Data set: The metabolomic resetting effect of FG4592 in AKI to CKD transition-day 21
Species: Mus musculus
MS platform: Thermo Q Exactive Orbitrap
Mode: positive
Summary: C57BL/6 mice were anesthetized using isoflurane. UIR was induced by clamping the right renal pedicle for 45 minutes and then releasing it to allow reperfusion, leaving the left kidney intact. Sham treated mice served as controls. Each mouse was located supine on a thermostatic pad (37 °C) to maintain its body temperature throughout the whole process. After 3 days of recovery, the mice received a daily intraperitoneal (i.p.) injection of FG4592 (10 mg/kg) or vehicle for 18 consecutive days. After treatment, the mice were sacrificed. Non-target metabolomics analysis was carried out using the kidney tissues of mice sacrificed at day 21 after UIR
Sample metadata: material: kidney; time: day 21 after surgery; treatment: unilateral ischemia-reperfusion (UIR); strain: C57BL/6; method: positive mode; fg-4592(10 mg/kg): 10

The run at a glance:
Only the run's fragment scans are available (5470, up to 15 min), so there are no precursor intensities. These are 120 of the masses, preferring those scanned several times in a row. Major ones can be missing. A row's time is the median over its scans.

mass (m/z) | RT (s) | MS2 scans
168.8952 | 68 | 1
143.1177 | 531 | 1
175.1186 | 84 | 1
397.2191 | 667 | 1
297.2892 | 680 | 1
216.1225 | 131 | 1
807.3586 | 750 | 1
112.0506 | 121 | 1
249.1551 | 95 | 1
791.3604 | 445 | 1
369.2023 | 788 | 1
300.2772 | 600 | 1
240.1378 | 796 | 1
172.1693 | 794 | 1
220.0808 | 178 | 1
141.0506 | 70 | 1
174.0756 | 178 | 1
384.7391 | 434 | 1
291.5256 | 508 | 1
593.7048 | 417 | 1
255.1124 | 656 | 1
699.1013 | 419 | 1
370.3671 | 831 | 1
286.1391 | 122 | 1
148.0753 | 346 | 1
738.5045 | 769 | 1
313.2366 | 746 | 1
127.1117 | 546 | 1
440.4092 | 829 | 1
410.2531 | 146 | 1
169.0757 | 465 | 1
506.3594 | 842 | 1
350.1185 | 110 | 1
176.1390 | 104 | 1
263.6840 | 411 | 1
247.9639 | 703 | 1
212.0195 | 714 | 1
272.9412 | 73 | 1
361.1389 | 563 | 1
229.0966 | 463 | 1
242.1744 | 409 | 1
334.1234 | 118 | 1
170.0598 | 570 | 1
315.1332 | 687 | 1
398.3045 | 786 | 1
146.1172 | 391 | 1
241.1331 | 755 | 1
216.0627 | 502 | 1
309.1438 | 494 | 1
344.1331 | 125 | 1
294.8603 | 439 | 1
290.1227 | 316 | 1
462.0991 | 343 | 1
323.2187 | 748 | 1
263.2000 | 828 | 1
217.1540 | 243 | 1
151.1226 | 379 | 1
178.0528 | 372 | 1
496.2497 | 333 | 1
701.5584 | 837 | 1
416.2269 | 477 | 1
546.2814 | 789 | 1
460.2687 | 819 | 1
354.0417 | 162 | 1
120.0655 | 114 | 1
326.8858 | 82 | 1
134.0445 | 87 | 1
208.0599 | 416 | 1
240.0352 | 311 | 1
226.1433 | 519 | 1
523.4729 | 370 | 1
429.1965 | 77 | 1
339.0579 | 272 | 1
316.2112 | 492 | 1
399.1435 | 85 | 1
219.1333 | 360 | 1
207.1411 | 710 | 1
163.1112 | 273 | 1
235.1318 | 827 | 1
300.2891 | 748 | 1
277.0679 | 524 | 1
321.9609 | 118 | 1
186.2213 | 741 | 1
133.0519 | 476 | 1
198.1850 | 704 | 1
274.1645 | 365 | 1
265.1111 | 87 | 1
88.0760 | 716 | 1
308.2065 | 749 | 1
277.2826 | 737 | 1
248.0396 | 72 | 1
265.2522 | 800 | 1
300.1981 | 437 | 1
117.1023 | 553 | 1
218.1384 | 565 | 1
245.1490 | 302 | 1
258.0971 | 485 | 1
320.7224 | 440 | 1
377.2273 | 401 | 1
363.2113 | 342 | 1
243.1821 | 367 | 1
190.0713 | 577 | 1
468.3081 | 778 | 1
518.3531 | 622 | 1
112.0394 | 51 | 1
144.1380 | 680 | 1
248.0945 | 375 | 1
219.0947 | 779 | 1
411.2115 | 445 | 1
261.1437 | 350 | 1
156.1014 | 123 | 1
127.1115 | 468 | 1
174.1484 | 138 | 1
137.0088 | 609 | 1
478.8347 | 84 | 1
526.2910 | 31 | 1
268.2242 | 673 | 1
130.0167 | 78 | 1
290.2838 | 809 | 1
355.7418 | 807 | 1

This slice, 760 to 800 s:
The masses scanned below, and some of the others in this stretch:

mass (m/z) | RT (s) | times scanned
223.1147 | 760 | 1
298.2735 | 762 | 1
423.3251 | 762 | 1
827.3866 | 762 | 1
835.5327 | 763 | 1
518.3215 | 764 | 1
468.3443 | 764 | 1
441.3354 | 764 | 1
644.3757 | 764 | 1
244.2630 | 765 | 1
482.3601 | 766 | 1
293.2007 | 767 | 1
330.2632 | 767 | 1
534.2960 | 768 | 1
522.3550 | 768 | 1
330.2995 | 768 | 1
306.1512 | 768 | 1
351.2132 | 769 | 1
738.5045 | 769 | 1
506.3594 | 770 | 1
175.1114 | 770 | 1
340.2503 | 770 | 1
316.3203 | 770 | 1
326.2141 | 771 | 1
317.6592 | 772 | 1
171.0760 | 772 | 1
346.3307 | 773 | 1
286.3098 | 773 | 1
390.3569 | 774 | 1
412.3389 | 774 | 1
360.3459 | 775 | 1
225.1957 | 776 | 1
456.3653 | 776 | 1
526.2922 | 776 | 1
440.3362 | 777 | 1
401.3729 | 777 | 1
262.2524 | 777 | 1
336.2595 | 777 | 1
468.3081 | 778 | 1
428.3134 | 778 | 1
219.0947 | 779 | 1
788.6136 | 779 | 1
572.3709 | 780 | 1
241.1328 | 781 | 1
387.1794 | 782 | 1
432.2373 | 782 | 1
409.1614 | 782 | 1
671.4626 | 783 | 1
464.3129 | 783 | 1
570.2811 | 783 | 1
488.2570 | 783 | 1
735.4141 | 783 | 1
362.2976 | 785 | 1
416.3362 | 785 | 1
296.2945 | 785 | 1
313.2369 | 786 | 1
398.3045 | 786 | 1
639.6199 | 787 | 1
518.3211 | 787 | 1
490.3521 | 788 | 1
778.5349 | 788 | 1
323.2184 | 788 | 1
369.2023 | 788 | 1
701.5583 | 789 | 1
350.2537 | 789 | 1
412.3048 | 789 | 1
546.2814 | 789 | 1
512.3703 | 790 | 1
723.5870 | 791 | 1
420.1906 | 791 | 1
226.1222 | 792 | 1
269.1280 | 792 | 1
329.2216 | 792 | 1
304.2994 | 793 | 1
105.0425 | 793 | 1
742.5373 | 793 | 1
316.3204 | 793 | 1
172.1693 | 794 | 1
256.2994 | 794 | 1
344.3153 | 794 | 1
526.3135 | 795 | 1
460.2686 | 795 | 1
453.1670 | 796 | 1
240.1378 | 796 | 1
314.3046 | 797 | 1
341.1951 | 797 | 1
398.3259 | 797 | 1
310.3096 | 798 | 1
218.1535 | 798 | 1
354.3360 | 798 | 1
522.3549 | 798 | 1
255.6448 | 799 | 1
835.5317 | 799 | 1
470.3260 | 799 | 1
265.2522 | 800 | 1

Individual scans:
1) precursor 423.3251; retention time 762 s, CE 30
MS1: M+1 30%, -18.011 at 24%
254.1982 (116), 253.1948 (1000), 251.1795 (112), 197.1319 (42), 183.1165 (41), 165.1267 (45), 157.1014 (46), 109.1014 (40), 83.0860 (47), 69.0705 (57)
Ion formula C29H43O2+; adduct and structure open. Estimated probability 0.95.
Assigned peaks:
  m/z 69.0705 C5H9+
  m/z 83.0860 C6H11+
  m/z 157.1014 C12H13+
  m/z 165.1267 C11H17O+
  m/z 183.1165 C14H15+
  m/z 197.1319 C15H17+
  m/z 251.1795 C19H23+
  m/z 253.1948 C19H25+

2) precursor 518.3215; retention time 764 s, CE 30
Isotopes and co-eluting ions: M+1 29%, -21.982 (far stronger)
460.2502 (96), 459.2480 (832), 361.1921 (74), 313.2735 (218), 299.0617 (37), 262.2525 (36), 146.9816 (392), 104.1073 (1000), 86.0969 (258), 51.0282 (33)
LPC 16:0, C24H50NO7P, [M+Na]+ (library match).
Assigned peaks:
  m/z 86.0969 C5H12N+
  m/z 104.1073 C5H14NO+
  m/z 146.9816 C2H5NaO4P+
  m/z 313.2735 C19H37O3+
  m/z 459.2480 C21H41NaO7P+ (C3H9N lost)

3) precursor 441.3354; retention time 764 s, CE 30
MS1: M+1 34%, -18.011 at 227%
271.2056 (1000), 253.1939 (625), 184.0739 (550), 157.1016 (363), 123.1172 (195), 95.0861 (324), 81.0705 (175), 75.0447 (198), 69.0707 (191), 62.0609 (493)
By mass alone: 157.1016 C12H13+, 123.1172 C9H15+, 95.0861 C7H11+, 81.0705 C6H9+, 75.0447 C3H7O2+.

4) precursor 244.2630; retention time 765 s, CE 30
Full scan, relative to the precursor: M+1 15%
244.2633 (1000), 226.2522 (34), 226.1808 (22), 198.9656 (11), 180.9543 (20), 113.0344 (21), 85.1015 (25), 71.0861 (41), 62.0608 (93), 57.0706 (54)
Likely formula C15H33NO ([M+H]+, ion C15H34NO+). Estimated probability 0.93.
Ranked candidates for C15H33NO [M+H]+:
  2-(tridecan-2-ylamino)ethanol, CCCCCCCCCCCC(C)NCCO: 15%
  not listed: 85%
Assigned peaks:
  m/z 57.0706 C4H9+
  m/z 62.0608 C2H8NO+
  m/z 71.0861 C5H11+
  m/z 85.1015 C6H13+
  m/z 226.2522 C15H32N+ (H2O lost)
  m/z 244.2633 precursor

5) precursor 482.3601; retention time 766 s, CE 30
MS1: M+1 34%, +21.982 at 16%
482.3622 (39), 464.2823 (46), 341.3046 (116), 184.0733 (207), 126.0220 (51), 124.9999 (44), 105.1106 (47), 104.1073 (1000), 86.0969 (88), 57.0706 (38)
C24H52NO6P, seen as [M+H]+: LPC O-16:0. Branching and the place of the chain on the backbone are not determined. Class: ether lysophosphatidylcholine.
Assigned peaks:
  m/z 57.0706 C4H9+
  m/z 86.0969 C5H12N+
  m/z 104.1073 C5H14NO+
  m/z 124.9999 C2H6O4P+
  m/z 184.0733 C5H15NO4P+
  m/z 482.3622 precursor

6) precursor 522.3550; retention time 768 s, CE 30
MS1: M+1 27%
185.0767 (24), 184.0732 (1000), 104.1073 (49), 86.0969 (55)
[M+H]+ of LPC 18:1, C26H52NO7P (rule-based lipid annotation). Double-bond position and branching are not determined.
Assigned peaks:
  m/z 86.0969 C5H12N+
  m/z 104.1073 C5H14NO+
  m/z 184.0732 C5H15NO4P+

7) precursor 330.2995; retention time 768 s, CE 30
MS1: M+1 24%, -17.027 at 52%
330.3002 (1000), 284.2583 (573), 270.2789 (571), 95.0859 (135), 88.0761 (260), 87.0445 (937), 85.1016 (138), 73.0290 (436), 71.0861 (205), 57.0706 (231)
Ion formula C19H40NO3+; adduct and structure open. Estimated probability 0.96.
Assigned peaks:
  m/z 57.0706 C4H9+
  m/z 71.0861 C5H11+
  m/z 73.0290 C3H5O2+
  m/z 85.1016 C6H13+
  m/z 87.0445 C4H7O2+
  m/z 88.0761 C4H10NO+
  m/z 95.0859 C7H11+
  m/z 270.2789 C17H36NO+ (C2H4O2 lost)
  m/z 284.2583 C17H34NO2+ (C2H6O lost)
  m/z 330.3002 precursor

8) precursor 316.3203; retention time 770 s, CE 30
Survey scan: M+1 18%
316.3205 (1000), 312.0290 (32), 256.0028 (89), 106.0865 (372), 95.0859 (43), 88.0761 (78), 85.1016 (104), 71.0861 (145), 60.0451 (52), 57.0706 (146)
Ion formula C19H42NO2+; adduct and structure open. Estimated probability 1.00. Class: Fatty Acyls.
Assigned peaks:
  m/z 57.0706 C4H9+
  m/z 71.0861 C5H11+
  m/z 85.1016 C6H13+
  m/z 95.0859 C7H11+
  m/z 316.3205 precursor

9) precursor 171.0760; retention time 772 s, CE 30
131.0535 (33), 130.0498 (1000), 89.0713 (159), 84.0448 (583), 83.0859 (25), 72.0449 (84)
Ion formula C7H11N2O3+; adduct and structure open. Estimated probability 0.99.
Assigned peaks:
  m/z 72.0449 C3H6NO+ (C4H5NO2 lost)
  m/z 84.0448 C4H6NO+ (C3H5NO2 lost)
  m/z 89.0713 C3H9N2O+ (C4H2O2 lost)
  m/z 130.0498 C5H8NO3+ (C2H3N lost)

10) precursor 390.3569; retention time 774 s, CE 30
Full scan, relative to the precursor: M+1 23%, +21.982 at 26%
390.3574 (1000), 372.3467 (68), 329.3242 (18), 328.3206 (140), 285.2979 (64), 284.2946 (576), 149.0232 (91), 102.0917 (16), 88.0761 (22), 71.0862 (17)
[M+H]+ of C22H47NO4; a weak lead is CCCCCCCCCCCCCCN(CCOCCO)CCOCCO or something close to it. Estimated probability 0.53.
Assigned peaks:
  m/z 284.2946 C18H38NO+
  m/z 328.3206 C20H42NO2+ (C2H6O2 lost)
  m/z 372.3467 C22H46NO3+ (H2O lost)
  m/z 390.3574 precursor

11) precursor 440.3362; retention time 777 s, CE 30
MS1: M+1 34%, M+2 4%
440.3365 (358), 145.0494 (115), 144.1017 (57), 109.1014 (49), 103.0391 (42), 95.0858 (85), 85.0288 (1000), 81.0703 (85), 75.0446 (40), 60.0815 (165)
acylcarnitine; CAR 18:2;O; C25H45NO5; [M+H]+.
Assigned peaks:
  m/z 60.0815 C3H10N+
  m/z 75.0446 C3H7O2+
  m/z 81.0703 C6H9+
  m/z 85.0288 C4H5O2+
  m/z 95.0858 C7H11+
  m/z 103.0391 C4H7O3+
  m/z 109.1014 C8H13+
  m/z 144.1017 C7H14NO2+
  m/z 145.0494 C6H9O4+
  m/z 440.3365 precursor

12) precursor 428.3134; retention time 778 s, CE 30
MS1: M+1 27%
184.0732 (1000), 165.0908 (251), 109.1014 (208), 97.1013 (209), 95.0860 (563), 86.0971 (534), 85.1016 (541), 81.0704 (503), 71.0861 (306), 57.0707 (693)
Comes out with scan 10, and together they fit one molecule, C22H47NO4, as [M+H]+ there and [M+K]+ here. Going by this scan only: By mass alone: 109.1014 C8H13+, 97.1013 C7H13+, 95.0860 C7H11+, 86.0971 C5H12N+, 85.1016 C6H13+, 81.0704 C6H9+, 71.0861 C5H11+.

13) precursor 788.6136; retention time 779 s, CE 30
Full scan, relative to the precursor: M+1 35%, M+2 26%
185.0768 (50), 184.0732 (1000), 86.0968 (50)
Level 3: PC 36:1 | C44H86NO8P | [M+H]+.
Assigned peaks:
  m/z 86.0968 C5H12N+
  m/z 184.0732 C5H15NO4P+

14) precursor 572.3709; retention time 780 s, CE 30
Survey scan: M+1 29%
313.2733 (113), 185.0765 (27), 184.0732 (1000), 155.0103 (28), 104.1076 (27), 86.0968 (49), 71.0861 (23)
LPC 22:4, C30H54NO7P, [M+H]+; lysophosphatidylcholine by its class-specific fragments.
Assigned peaks:
  m/z 86.0968 C5H12N+
  m/z 184.0732 C5H15NO4P+
  m/z 313.2733 C19H37O3+

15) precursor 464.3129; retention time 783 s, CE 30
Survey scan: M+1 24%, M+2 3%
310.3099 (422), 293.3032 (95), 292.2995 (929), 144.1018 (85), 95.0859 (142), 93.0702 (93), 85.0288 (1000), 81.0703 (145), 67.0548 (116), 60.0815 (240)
Ion formula probably C23H47NO6P+. Estimated probability 0.70.
Assigned peaks:
  m/z 60.0815 C3H10N+
  m/z 67.0548 C5H7+
  m/z 81.0703 C6H9+
  m/z 85.0288 C4H5O2+
  m/z 93.0702 C7H9+
  m/z 95.0859 C7H11+
  m/z 144.1018 C7H14NO2+
  m/z 292.2995 C20H38N+
  m/z 310.3099 C20H40NO+

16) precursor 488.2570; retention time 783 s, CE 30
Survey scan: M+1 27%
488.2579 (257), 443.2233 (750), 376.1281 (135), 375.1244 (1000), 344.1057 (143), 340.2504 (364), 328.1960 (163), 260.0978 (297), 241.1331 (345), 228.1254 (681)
Candidate ion formulas, none certain: C26H38N3O4S+ 0.11.

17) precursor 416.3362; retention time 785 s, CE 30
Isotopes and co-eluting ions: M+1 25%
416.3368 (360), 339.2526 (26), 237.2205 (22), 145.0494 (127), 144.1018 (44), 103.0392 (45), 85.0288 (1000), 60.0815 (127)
CAR 16:0;O, C23H45NO5, [M+H]+; acylcarnitine by its class-specific fragments. The places of the oxygens and of any double bond are not determined.
Assigned peaks:
  m/z 60.0815 C3H10N+
  m/z 85.0288 C4H5O2+
  m/z 103.0392 C4H7O3+
  m/z 144.1018 C7H14NO2+
  m/z 145.0494 C6H9O4+
  m/z 416.3368 precursor

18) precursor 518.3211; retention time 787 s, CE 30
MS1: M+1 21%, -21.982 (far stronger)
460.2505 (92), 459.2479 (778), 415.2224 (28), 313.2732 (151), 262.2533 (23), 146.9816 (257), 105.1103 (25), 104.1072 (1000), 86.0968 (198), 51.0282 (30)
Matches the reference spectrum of LPC 16:0: C24H50NO7P, ion [M+Na]+. The spectrum gives chain length, not branching or attachment site. Class: lysophosphatidylcholine.
Assigned peaks:
  m/z 86.0968 C5H12N+
  m/z 104.1072 C5H14NO+
  m/z 146.9816 C2H5NaO4P+
  m/z 313.2732 C19H37O3+
  m/z 415.2224 C19H37NaO6P+
  m/z 459.2479 C21H41NaO7P+ (C3H9N lost)

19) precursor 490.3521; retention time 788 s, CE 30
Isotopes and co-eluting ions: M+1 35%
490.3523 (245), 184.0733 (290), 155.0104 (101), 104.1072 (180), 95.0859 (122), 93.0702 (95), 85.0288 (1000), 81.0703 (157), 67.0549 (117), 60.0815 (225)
Tentatively the lipid CAR 22:5;O (C29H47NO5, [M+H]+). Estimated probability 0.81.
Assigned peaks:
  m/z 60.0815 C3H10N+
  m/z 67.0549 C5H7+
  m/z 81.0703 C6H9+
  m/z 85.0288 C4H5O2+
  m/z 93.0702 C7H9+
  m/z 95.0859 C7H11+
  m/z 104.1072 C5H14NO+
  m/z 490.3523 precursor

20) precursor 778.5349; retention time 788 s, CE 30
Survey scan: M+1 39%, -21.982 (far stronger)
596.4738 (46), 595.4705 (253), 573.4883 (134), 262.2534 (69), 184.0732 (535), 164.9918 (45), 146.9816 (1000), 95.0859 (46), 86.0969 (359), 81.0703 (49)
Likely formula C42H78NO8P ([M+Na]+, ion C42H78NNaO8P+). Estimated probability 0.95.
Assigned peaks:
  m/z 81.0703 C6H9+
  m/z 86.0969 C5H12N+
  m/z 95.0859 C7H11+
  m/z 146.9816 C2H5NaO4P+
  m/z 164.9918 C2H7NaO5P+
  m/z 262.2534 C18H32N+
  m/z 573.4883 C37H65O4+

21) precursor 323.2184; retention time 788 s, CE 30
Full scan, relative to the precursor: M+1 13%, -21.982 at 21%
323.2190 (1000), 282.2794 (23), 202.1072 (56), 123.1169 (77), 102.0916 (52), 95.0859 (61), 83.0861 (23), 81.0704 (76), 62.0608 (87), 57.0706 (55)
Ion formula probably C17H32NaO4+. The call may need more than this one scan. Estimated probability 0.68.
Assigned peaks:
  m/z 57.0706 C4H9+
  m/z 81.0704 C6H9+
  m/z 83.0861 C6H11+
  m/z 95.0859 C7H11+
  m/z 123.1169 C9H15+
  m/z 323.2190 precursor

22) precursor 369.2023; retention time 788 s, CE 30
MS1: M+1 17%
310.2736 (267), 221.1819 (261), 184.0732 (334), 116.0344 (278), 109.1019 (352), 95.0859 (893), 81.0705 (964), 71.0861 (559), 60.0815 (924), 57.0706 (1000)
By mass alone: 116.0344 C4H6NO3+, 109.1019 C8H13+, 95.0859 C7H11+, 81.0705 C6H9+, 71.0861 C5H11+.

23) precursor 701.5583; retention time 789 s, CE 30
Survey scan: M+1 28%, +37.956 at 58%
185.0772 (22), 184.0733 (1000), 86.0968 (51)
Lipid: SM 34:2;O2 (C39H77N2O6P, [M+H]+).
Assigned peaks:
  m/z 86.0968 C5H12N+
  m/z 184.0733 C5H15NO4P+

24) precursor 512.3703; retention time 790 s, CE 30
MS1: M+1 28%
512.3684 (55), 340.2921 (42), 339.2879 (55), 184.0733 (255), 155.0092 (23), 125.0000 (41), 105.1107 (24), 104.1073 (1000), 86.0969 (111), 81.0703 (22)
Likely formula C25H54NO7P ([M+H]+, ion C25H55NO7P+). Estimated probability 0.92. Class: Glycerophospholipids.
Assigned peaks:
  m/z 86.0969 C5H12N+
  m/z 104.1073 C5H14NO+
  m/z 125.0000 C2H6O4P+
  m/z 184.0733 C5H15NO4P+
  m/z 512.3684 precursor

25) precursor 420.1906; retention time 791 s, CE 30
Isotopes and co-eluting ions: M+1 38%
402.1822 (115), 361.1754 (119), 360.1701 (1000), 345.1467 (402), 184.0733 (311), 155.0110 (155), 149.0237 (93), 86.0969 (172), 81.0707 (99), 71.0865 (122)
Losses from the precursor: H2O to 402.1822, C2H4O2 to 360.1701. By mass alone: 86.0969 C5H12N+.

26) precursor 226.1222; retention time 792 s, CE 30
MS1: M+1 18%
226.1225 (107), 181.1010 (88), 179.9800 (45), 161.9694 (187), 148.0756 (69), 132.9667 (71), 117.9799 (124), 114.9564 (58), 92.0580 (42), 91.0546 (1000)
Ion formula C15H16NO+; adduct and structure open. Estimated probability 0.93. Class: Benzene and substituted derivatives.
Assigned peaks:
  m/z 91.0546 C7H7+
  m/z 148.0756 C9H10NO+ (C6H6 lost)
  m/z 181.1010 C14H13+ (CH3NO lost)
  m/z 226.1225 precursor

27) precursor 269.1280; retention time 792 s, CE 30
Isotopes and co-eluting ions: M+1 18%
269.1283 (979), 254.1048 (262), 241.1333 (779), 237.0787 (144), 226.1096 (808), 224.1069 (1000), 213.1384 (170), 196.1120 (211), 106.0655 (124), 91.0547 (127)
Likely formula C16H16N2O2 ([M+H]+, ion C16H17N2O2+). Estimated probability 0.85.
Assigned peaks:
  m/z 91.0547 C7H7+
  m/z 106.0655 C7H8N+
  m/z 196.1120 C14H14N+ (C2H3NO2 lost)
  m/z 213.1384 C14H17N2+ (C2O2 lost)
  m/z 224.1069 C15H14NO+ (CH3NO lost)
  m/z 226.1096 C14H14N2O+•
  m/z 237.0787 C15H11NO2+•
  m/z 241.1333 C15H17N2O+ (CO lost)
  m/z 254.1048 C15H14N2O2+•
  m/z 269.1283 precursor

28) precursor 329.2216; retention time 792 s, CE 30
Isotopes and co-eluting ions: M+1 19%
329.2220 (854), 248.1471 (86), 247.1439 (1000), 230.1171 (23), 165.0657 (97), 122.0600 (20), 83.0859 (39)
Level 4: C20H28N2O2 | [M+H]+.
Assigned peaks:
  m/z 165.0657 C8H9N2O2+
  m/z 247.1439 C14H19N2O2+ (C6H10 lost)
  m/z 329.2220 precursor

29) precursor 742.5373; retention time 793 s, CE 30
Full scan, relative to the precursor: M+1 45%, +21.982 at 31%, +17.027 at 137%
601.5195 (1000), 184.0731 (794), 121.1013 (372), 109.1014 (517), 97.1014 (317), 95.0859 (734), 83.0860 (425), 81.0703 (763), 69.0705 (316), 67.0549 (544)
Ion formula C41H77NO8P+; adduct and structure open. Estimated probability 1.00. Class: Glycerophospholipids.
Assigned peaks:
  m/z 67.0549 C5H7+
  m/z 69.0705 C5H9+
  m/z 81.0703 C6H9+
  m/z 83.0860 C6H11+
  m/z 95.0859 C7H11+
  m/z 97.1014 C7H13+
  m/z 109.1014 C8H13+
  m/z 121.1013 C9H13+
  m/z 184.0731 C5H15NO4P+
  m/z 601.5195 C39H69O4+

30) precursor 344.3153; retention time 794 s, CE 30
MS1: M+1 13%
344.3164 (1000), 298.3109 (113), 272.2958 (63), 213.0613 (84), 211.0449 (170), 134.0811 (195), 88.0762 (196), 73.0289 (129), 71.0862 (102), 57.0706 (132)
Ion formula C20H42NO3+; adduct and structure open. Estimated probability 0.96.
Assigned peaks:
  m/z 57.0706 C4H9+
  m/z 71.0862 C5H11+
  m/z 73.0289 C3H5O2+
  m/z 88.0762 C4H10NO+
  m/z 134.0811 C5H12NO3+
  m/z 272.2958 C17H38NO+ (C3H4O2 lost)
  m/z 298.3109 C19H40NO+ (CH2O2 lost)
  m/z 344.3164 precursor

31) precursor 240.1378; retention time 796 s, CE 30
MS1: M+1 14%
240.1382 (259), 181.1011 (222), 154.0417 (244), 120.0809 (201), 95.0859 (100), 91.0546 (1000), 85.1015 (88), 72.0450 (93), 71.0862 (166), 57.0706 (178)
Likely formula C16H17NO ([M+H]+, ion C16H18NO+). Estimated probability 0.99. Class: Benzene and substituted derivatives.
Ranked candidates for C16H17NO [M+H]+:
  N,N-dibenzylacetamide, CC(=O)N(Cc1ccccc1)Cc1ccccc1: 45%
  not listed: 55%
Assigned peaks:
  m/z 57.0706 C4H9+
  m/z 71.0862 C5H11+
  m/z 72.0450 C3H6NO+
  m/z 85.1015 C6H13+
  m/z 91.0546 C7H7+
  m/z 95.0859 C7H11+
  m/z 120.0809 C8H10N+
  m/z 154.0417 C11H6O+•
  m/z 181.1011 C14H13+ (C2H5NO lost)
  m/z 240.1382 precursor

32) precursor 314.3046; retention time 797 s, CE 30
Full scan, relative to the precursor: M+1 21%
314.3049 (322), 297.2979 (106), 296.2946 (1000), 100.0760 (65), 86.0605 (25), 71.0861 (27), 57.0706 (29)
Likely formula C19H39NO2 ([M+H]+, ion C19H40NO2+). Estimated probability 0.90.
Assigned peaks:
  m/z 100.0760 C5H10NO+
  m/z 296.2946 C19H38NO+ (H2O lost)
  m/z 314.3049 precursor

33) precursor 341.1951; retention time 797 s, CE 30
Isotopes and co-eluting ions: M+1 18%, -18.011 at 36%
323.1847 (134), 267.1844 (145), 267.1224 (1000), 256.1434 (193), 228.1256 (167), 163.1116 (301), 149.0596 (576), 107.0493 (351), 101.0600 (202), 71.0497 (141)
Ion formula C18H29O6+; adduct and structure open. Estimated probability 1.00. Class: Benzene and substituted derivatives.
Assigned peaks:
  m/z 71.0497 C4H7O+
  m/z 101.0600 C5H9O2+
  m/z 107.0493 C7H7O+
  m/z 149.0596 C9H9O2+
  m/z 163.1116 C11H15O+
  m/z 267.1224 C14H19O5+ (C4H10O lost)
  m/z 323.1847 C18H27O5+ (H2O lost)

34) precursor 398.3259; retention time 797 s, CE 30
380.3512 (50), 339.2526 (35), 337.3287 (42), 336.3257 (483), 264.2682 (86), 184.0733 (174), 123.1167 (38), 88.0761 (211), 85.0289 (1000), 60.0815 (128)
Ion formula C23H44NO4+; adduct and structure open. Estimated probability 1.00. Class: Fatty Acyls.
Assigned peaks:
  m/z 60.0815 C3H10N+
  m/z 85.0289 C4H5O2+
  m/z 88.0761 C4H10NO+
  m/z 264.2682 C18H34N+
  m/z 336.3257 C22H42NO+ (CH2O3 lost)

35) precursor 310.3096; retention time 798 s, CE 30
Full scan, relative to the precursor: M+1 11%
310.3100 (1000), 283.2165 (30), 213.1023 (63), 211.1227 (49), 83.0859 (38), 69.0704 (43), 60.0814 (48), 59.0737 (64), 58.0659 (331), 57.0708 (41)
Ion formula C20H40NO+; adduct and structure open. Estimated probability 0.90.
Assigned peaks:
  m/z 57.0708 C4H9+
  m/z 58.0659 C3H8N+
  m/z 60.0814 C3H10N+
  m/z 69.0704 C5H9+
  m/z 83.0859 C6H11+
  m/z 310.3100 precursor

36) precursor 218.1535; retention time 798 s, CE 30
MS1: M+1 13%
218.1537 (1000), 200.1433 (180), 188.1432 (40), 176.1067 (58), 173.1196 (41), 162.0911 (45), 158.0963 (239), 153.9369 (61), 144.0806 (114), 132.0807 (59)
Likely formula C14H19NO ([M+H]+, ion C14H20NO+). Estimated probability 0.87.
Assigned peaks:
  m/z 132.0807 C9H10N+ (C5H10O lost)
  m/z 144.0806 C10H10N+ (C4H10O lost)
  m/z 158.0963 C11H12N+ (C3H8O lost)
  m/z 162.0911 C10H12NO+ (C4H8 lost)
  m/z 173.1196 C12H15N+•
  m/z 176.1067 C11H14NO+ (C3H6 lost)
  m/z 188.1432 C13H18N+ (CH2O lost)
  m/z 200.1433 C14H18N+ (H2O lost)
  m/z 218.1537 precursor

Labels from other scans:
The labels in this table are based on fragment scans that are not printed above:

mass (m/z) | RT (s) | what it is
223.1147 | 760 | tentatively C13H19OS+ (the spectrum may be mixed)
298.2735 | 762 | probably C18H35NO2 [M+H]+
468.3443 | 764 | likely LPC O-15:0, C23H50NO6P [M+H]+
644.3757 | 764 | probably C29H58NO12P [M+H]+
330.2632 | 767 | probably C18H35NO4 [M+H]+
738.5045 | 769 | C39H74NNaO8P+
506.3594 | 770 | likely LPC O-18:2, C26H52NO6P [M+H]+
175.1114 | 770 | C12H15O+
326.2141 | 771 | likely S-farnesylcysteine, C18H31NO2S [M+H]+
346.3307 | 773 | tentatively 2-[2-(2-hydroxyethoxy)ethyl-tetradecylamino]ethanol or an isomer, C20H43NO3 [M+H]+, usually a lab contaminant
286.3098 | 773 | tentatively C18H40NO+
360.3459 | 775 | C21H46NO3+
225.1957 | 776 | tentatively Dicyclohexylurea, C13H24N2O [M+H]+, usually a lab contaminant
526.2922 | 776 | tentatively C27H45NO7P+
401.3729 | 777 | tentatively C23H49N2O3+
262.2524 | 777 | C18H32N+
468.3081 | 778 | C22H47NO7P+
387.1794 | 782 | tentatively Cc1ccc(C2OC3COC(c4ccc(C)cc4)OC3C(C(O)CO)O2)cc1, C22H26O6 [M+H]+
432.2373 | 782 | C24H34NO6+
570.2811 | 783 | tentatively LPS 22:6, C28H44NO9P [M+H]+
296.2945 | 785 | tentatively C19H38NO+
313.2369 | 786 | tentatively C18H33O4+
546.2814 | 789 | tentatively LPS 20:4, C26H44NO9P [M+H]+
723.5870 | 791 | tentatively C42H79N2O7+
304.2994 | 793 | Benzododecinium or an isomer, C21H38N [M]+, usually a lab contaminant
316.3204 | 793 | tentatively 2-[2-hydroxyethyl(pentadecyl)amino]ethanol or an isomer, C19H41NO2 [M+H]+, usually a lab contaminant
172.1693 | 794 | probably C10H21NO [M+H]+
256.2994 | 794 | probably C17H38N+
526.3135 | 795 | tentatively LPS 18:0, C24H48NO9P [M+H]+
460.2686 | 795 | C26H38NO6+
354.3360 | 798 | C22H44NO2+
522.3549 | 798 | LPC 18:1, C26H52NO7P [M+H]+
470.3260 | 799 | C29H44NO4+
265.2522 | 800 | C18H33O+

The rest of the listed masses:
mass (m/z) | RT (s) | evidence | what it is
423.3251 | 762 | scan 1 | C29H43O2+
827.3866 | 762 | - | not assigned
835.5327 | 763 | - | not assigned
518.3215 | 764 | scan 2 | putatively LPC 16:0, C24H50NO7P [M+Na]+
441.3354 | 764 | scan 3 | not assigned
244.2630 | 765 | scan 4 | probably C15H33NO [M+H]+
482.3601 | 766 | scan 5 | putatively LPC O-16:0, C24H52NO6P [M+H]+
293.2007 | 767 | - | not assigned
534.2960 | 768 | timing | probably [M+K]+ of the molecule that gives 518.3215 (putatively LPC 16:0)
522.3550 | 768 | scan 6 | LPC 18:1, C26H52NO7P [M+H]+
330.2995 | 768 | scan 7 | C19H40NO3+
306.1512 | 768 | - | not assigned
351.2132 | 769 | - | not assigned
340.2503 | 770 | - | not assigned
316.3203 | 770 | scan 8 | C19H42NO2+
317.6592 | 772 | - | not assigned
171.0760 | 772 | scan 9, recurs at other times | C7H11N2O3+ (perhaps background, or a peak's tail)
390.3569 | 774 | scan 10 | tentatively CCCCCCCCCCCCCCN(CCOCCO)CCOCCO or an isomer, C22H47NO4 [M+H]+, usually a lab contaminant
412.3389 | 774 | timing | probably [M+Na]+ of the molecule that gives 390.3569 (tentatively CCCCCCCCCCCCCCN(CCOCCO)CCOCCO or an isomer), usually a lab contaminant
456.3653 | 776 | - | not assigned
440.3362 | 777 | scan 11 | CAR 18:2;O, C25H45NO5 [M+H]+
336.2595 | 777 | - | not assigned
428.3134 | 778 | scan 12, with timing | probably [M+K]+ of the molecule that gives 390.3569 (tentatively CCCCCCCCCCCCCCN(CCOCCO)CCOCCO or an isomer), usually a lab contaminant
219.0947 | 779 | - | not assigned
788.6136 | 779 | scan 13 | PC 36:1, C44H86NO8P [M+H]+
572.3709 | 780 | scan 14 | LPC 22:4, C30H54NO7P [M+H]+
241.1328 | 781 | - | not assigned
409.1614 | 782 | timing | probably [M+Na]+ of the molecule that gives 387.1794 (C22H26O6)
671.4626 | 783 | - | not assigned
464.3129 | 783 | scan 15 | tentatively C23H47NO6P+
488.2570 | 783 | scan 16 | not assigned
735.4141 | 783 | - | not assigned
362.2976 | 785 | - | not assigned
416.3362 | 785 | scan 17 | CAR 16:0;O, C23H45NO5 [M+H]+
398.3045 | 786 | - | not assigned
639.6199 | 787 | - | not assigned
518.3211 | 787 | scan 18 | putatively LPC 16:0, C24H50NO7P [M+Na]+
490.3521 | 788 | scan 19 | tentatively CAR 22:5;O, C29H47NO5 [M+H]+
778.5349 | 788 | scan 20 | probably C42H78NO8P [M+Na]+
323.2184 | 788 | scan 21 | tentatively C17H32NaO4+
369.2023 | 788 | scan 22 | not assigned
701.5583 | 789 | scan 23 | SM 34:2;O2, C39H77N2O6P [M+H]+
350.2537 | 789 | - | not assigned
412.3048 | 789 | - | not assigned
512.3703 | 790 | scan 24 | probably C25H54NO7P [M+H]+
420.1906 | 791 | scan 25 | not assigned
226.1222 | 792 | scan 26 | C15H16NO+
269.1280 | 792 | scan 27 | probably C16H16N2O2 [M+H]+
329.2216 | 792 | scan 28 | probably C20H28N2O2 [M+H]+
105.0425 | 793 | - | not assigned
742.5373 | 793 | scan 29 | C41H77NO8P+
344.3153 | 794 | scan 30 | C20H42NO3+
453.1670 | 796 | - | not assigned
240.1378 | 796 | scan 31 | probably C16H17NO [M+H]+
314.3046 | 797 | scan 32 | probably C19H39NO2 [M+H]+
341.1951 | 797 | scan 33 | C18H29O6+
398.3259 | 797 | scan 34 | C23H44NO4+
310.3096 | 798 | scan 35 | C20H40NO+
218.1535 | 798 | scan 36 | probably C14H19NO [M+H]+
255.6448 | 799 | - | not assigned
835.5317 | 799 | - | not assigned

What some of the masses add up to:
- At 764 s, 2 masses probably come from one molecule, putatively LPC 16:0 (C24H50NO7P): 518.3215 [M+Na]+ and 534.2960 [M+K]+.
- At 774 s, 3 masses probably come from one molecule, tentatively CCCCCCCCCCCCCCN(CCOCCO)CCOCCO or an isomer (C22H47NO4), usually a lab contaminant: 390.3569 [M+H]+, 412.3389 [M+Na]+ and 428.3134 [M+K]+.
- At 782 s, 2 masses probably come from one molecule, tentatively Cc1ccc(C2OC3COC(c4ccc(C)cc4)OC3C(C(O)CO)O2)cc1 (C22H26O6): 387.1794 [M+H]+ and 409.1614 [M+Na]+.